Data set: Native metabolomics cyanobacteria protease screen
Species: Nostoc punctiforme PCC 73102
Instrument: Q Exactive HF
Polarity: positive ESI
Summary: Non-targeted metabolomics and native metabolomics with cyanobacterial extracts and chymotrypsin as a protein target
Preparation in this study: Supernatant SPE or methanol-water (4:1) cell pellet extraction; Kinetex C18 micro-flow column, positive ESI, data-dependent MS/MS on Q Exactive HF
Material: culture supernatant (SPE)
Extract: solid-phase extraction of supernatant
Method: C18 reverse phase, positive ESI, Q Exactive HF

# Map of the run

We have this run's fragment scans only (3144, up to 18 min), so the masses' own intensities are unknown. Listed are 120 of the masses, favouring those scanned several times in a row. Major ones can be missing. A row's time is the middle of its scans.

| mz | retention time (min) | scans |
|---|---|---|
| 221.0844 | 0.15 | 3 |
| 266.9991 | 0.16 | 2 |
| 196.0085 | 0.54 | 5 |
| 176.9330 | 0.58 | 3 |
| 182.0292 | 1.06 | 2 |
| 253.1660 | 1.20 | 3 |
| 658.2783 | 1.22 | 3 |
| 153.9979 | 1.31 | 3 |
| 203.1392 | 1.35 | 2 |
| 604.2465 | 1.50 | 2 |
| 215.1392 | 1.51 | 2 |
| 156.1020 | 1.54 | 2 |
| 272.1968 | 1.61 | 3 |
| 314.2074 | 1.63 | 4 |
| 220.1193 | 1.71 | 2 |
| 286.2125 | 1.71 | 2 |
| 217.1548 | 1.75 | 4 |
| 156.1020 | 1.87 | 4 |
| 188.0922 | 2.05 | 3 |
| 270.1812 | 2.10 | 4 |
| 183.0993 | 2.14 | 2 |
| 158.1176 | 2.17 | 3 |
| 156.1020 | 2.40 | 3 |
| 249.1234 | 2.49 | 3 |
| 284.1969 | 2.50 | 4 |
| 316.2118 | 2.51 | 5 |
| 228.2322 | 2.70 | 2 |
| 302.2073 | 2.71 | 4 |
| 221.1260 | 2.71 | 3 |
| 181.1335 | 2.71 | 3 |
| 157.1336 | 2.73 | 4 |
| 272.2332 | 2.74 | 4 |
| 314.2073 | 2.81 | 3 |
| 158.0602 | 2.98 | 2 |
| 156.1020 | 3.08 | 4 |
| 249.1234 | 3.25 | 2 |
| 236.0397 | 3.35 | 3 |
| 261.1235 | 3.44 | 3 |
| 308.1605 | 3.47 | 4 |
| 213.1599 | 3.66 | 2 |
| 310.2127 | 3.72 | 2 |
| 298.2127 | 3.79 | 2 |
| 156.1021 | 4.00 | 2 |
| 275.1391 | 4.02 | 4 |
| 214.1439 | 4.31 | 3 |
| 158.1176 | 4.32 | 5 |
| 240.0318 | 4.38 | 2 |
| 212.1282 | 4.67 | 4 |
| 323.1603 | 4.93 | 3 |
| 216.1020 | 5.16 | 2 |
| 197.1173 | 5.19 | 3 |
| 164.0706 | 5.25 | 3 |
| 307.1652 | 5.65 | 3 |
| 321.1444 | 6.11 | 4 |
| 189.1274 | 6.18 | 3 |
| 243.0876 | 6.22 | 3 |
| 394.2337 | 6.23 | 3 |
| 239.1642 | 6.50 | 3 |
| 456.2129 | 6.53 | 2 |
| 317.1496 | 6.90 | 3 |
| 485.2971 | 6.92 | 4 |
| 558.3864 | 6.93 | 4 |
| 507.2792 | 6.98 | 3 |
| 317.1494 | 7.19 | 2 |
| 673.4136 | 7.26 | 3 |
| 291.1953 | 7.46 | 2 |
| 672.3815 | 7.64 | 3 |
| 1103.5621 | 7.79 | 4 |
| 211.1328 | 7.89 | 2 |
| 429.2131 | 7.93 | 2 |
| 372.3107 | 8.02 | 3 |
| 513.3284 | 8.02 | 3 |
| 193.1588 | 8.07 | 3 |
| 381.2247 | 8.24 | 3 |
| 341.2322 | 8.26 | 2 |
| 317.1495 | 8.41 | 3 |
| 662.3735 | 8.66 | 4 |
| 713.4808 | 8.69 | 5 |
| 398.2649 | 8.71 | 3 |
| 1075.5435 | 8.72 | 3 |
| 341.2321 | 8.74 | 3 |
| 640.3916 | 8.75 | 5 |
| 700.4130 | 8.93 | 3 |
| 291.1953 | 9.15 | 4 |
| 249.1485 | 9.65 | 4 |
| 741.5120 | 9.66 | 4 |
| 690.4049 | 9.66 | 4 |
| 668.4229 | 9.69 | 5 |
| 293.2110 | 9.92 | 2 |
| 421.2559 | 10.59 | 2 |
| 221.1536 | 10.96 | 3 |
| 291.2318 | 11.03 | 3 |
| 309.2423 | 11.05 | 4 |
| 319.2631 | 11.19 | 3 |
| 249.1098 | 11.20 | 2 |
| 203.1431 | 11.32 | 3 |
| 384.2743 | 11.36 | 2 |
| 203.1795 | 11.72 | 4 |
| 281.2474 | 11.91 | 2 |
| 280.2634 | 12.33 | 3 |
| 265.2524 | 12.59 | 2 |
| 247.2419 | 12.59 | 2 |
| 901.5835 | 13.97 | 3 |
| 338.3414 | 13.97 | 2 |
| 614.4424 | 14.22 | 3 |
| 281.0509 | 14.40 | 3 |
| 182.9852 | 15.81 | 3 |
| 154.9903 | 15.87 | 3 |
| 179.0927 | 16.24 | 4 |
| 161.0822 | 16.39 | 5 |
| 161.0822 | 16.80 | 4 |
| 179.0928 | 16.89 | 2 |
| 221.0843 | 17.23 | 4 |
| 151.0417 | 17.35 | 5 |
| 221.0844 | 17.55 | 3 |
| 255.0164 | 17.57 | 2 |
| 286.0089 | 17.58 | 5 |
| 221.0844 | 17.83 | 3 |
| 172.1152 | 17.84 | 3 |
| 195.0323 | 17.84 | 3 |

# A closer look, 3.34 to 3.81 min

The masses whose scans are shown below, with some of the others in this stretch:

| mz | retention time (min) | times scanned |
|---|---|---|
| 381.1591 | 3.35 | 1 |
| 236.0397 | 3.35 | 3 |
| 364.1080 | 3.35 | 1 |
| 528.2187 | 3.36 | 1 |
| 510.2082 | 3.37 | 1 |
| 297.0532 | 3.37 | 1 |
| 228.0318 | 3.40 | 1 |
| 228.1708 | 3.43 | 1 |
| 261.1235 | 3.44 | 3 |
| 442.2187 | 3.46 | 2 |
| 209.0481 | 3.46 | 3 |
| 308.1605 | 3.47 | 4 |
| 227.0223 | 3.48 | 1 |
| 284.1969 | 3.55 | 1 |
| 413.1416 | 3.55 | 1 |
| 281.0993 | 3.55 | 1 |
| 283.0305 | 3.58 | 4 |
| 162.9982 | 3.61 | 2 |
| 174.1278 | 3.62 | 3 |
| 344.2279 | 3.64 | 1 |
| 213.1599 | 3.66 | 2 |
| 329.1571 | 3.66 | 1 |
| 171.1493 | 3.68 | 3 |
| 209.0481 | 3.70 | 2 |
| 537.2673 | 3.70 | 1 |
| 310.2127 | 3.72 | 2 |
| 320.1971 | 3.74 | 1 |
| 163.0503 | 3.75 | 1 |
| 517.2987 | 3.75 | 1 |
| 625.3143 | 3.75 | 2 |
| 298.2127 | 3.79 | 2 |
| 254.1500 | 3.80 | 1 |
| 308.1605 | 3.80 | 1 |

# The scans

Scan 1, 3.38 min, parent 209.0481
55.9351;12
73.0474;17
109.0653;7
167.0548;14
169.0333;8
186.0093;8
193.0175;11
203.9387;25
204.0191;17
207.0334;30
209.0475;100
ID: Reads as inorganic or metal-containing ion. This scan alone may not settle the call.

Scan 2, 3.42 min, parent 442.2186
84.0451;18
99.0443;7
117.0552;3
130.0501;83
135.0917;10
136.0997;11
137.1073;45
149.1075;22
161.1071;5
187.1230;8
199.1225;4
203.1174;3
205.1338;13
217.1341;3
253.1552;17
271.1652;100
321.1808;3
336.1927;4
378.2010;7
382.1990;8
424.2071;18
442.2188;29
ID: Tentative composition C20H32N3O8+.

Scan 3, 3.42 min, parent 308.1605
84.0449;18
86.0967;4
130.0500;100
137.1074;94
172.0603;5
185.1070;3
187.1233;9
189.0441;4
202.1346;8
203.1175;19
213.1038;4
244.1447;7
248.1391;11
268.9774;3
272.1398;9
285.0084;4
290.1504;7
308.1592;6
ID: Ion C15H22N3O4+, likely [M+H]+ of C15H21N3O4; structure open. Likely class: Carboxylic acids and derivatives.

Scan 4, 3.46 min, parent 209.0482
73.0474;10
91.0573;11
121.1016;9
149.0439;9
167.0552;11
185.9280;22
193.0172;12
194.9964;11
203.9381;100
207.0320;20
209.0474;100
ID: Reads as inorganic or metal-containing ion. This scan alone may not settle the call.

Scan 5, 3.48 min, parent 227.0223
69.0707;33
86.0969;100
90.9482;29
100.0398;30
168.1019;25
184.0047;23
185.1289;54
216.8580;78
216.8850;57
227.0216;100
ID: Small ions: 100.0398 C4H6NO2+.

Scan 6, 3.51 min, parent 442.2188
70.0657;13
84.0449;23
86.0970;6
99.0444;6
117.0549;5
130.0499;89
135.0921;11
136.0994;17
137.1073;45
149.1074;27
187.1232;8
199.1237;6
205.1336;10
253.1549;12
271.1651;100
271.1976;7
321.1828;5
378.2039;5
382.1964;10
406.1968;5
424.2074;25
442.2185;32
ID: Tentative composition C20H32N3O8+.

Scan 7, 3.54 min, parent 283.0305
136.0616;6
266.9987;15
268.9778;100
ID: Reads as inorganic or metal-containing ion.

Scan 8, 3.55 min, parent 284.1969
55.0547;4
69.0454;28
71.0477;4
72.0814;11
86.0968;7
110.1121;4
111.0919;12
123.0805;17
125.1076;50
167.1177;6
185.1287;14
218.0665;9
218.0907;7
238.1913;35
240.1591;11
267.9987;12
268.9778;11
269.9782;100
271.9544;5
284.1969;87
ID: Precursor loses CH2O2 to 238.1913. Small ions: 125.1076 C7H13N2+, 123.0805 C8H11O+, 111.0919 C6H11N2+, 86.0968 C5H12N+, 72.0814 C4H10N+.

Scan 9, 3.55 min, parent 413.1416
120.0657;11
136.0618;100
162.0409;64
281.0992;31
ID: [M+H]+ of N6-Threonylcarbamoyladenosine (C15H20N6O8); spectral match. CC(O)C(NC(=O)Nc1ncnc2c1ncn2C1OC(CO)C(O)C1O)C(=O)O. (Nucleosides, nucleotides, and analogues / Purine nucleosides)

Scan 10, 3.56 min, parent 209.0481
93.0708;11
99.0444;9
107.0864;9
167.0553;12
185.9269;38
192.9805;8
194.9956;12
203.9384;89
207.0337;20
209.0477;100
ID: Reads as inorganic or metal-containing ion.

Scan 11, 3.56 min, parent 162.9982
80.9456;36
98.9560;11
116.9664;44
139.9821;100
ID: Reads as inorganic or metal-containing ion.

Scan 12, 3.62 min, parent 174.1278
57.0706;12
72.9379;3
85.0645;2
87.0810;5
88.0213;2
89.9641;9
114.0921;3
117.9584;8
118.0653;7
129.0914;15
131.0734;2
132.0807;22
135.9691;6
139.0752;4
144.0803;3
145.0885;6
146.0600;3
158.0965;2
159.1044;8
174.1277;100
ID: Precursor loses C3H6 to 132.0807, C4H8 to 118.0653. Tentatively 2,2,4-Trimethyl-1,2-dihydroquinoline, CC1=CC(C)(C)Nc2ccccc21 (C12H15N, [M+H]+).
Chance of each structure for C12H15N [M+H]+: 2,2,4-Trimethyl-1,2-dihydroquinoline, CC1=CC(C)(C)Nc2ccccc21 0.62 | 3-tert-butyl-1H-indole, CC(C)(C)c1c[nH]c2ccccc12 0.06 | 2-tert-butyl-3H-indole, CC(C)(C)C1=Nc2ccccc2C1 0.04 | other 0.28

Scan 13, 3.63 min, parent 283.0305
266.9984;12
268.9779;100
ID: Reads as inorganic or metal-containing ion.

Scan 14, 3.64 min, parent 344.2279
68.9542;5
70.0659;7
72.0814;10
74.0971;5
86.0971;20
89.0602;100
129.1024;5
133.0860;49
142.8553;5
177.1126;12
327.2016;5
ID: Ion formula C14H34NO8+; adduct and structure open. Likely class: Organooxygen compounds.

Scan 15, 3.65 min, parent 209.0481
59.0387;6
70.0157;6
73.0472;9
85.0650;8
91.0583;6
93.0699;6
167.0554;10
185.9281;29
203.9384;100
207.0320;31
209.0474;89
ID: Reads as inorganic or metal-containing ion. This scan alone may not settle the call.

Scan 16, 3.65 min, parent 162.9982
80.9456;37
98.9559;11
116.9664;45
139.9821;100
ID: Reads as inorganic or metal-containing ion.

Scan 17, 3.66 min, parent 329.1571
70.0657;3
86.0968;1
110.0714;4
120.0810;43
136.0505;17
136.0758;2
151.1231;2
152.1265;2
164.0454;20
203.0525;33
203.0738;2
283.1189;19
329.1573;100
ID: Small ions: 164.0454 C7H6N3O2+, 136.0505 C6H6N3O+, 120.0810 C8H10N+, 110.0714 C5H8N3+, 70.0657 C4H8N+.

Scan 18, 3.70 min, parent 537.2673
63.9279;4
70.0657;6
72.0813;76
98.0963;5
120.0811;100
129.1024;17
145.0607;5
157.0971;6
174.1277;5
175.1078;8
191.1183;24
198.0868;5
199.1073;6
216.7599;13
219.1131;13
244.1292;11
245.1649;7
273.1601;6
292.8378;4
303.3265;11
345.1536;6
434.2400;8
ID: Small ions: 157.0971 C7H13N2O2+, 129.1024 C6H13N2O+, 120.0811 C8H10N+, 72.0813 C4H10N+, 70.0657 C4H8N+.

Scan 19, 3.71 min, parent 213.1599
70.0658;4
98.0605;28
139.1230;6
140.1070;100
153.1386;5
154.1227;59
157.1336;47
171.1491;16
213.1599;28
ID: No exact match. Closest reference: a known compound, CCC(=O)NCCCCCNC(C)=O ([M+H]+ 201.1598), shifted by +12.0000 (+C). Ion C11H21N2O2+, neutral C11H20N2O2. The formula is firmer than the structure.

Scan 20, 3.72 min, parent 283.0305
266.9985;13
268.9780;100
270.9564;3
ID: Reads as inorganic or metal-containing ion.

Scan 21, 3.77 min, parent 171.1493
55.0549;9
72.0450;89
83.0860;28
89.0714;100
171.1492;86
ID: Ion C9H19N2O+, likely [M+H]+ of C9H18N2O; structure open.
Chance of each structure for C9H18N2O [M+H]+: 3-Cyclohexyl-1,1-dimethylurea, CN(C)C(=O)NC1CCCCC1 0.28 | other 0.72

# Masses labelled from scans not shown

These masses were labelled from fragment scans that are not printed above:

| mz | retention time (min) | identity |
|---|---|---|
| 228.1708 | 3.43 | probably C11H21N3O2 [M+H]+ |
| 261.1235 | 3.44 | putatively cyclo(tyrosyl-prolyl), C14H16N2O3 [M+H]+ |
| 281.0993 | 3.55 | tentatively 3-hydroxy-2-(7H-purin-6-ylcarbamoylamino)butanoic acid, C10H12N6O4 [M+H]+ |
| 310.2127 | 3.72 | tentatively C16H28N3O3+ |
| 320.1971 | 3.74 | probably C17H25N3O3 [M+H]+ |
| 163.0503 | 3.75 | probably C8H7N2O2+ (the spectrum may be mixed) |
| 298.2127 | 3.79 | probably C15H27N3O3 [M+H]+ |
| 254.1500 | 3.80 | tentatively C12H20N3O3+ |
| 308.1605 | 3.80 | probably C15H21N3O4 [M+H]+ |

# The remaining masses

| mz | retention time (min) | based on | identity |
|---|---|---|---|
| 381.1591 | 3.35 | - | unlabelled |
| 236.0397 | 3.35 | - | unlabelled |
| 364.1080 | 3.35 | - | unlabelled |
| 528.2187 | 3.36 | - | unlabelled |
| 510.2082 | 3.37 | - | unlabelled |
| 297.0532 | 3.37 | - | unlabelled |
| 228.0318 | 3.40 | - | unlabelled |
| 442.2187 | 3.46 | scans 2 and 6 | tentatively C20H32N3O8+ |
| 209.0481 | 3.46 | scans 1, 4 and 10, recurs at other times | probably an inorganic or metal-containing ion (perhaps background, or a peak's tail) |
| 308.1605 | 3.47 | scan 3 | probably C15H21N3O4 [M+H]+ |
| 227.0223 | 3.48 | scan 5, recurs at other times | unlabelled (perhaps background, or a peak's tail) |
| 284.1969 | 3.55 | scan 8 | unlabelled |
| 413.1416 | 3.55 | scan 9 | putatively N6-Threonylcarbamoyladenosine, C15H20N6O8 [M+H]+ |
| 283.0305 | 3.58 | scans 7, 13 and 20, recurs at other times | probably an inorganic or metal-containing ion (perhaps background, or a peak's tail) |
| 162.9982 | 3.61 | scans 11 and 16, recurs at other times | probably an inorganic or metal-containing ion (perhaps background, or a peak's tail) |
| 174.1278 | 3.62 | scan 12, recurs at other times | tentatively 2,2,4-Trimethyl-1,2-dihydroquinoline, C12H15N [M+H]+, usually a lab contaminant (perhaps background, or a peak's tail) |
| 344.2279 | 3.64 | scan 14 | C14H34NO8+ |
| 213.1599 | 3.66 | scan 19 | probably C11H20N2O2 [M+H]+ |
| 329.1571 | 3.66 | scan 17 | unlabelled |
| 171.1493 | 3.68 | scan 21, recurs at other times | probably C9H18N2O [M+H]+ (perhaps background, or a peak's tail) |
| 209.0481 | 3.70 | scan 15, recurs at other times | probably an inorganic or metal-containing ion (perhaps background, or a peak's tail) |
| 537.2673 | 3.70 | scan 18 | unlabelled |
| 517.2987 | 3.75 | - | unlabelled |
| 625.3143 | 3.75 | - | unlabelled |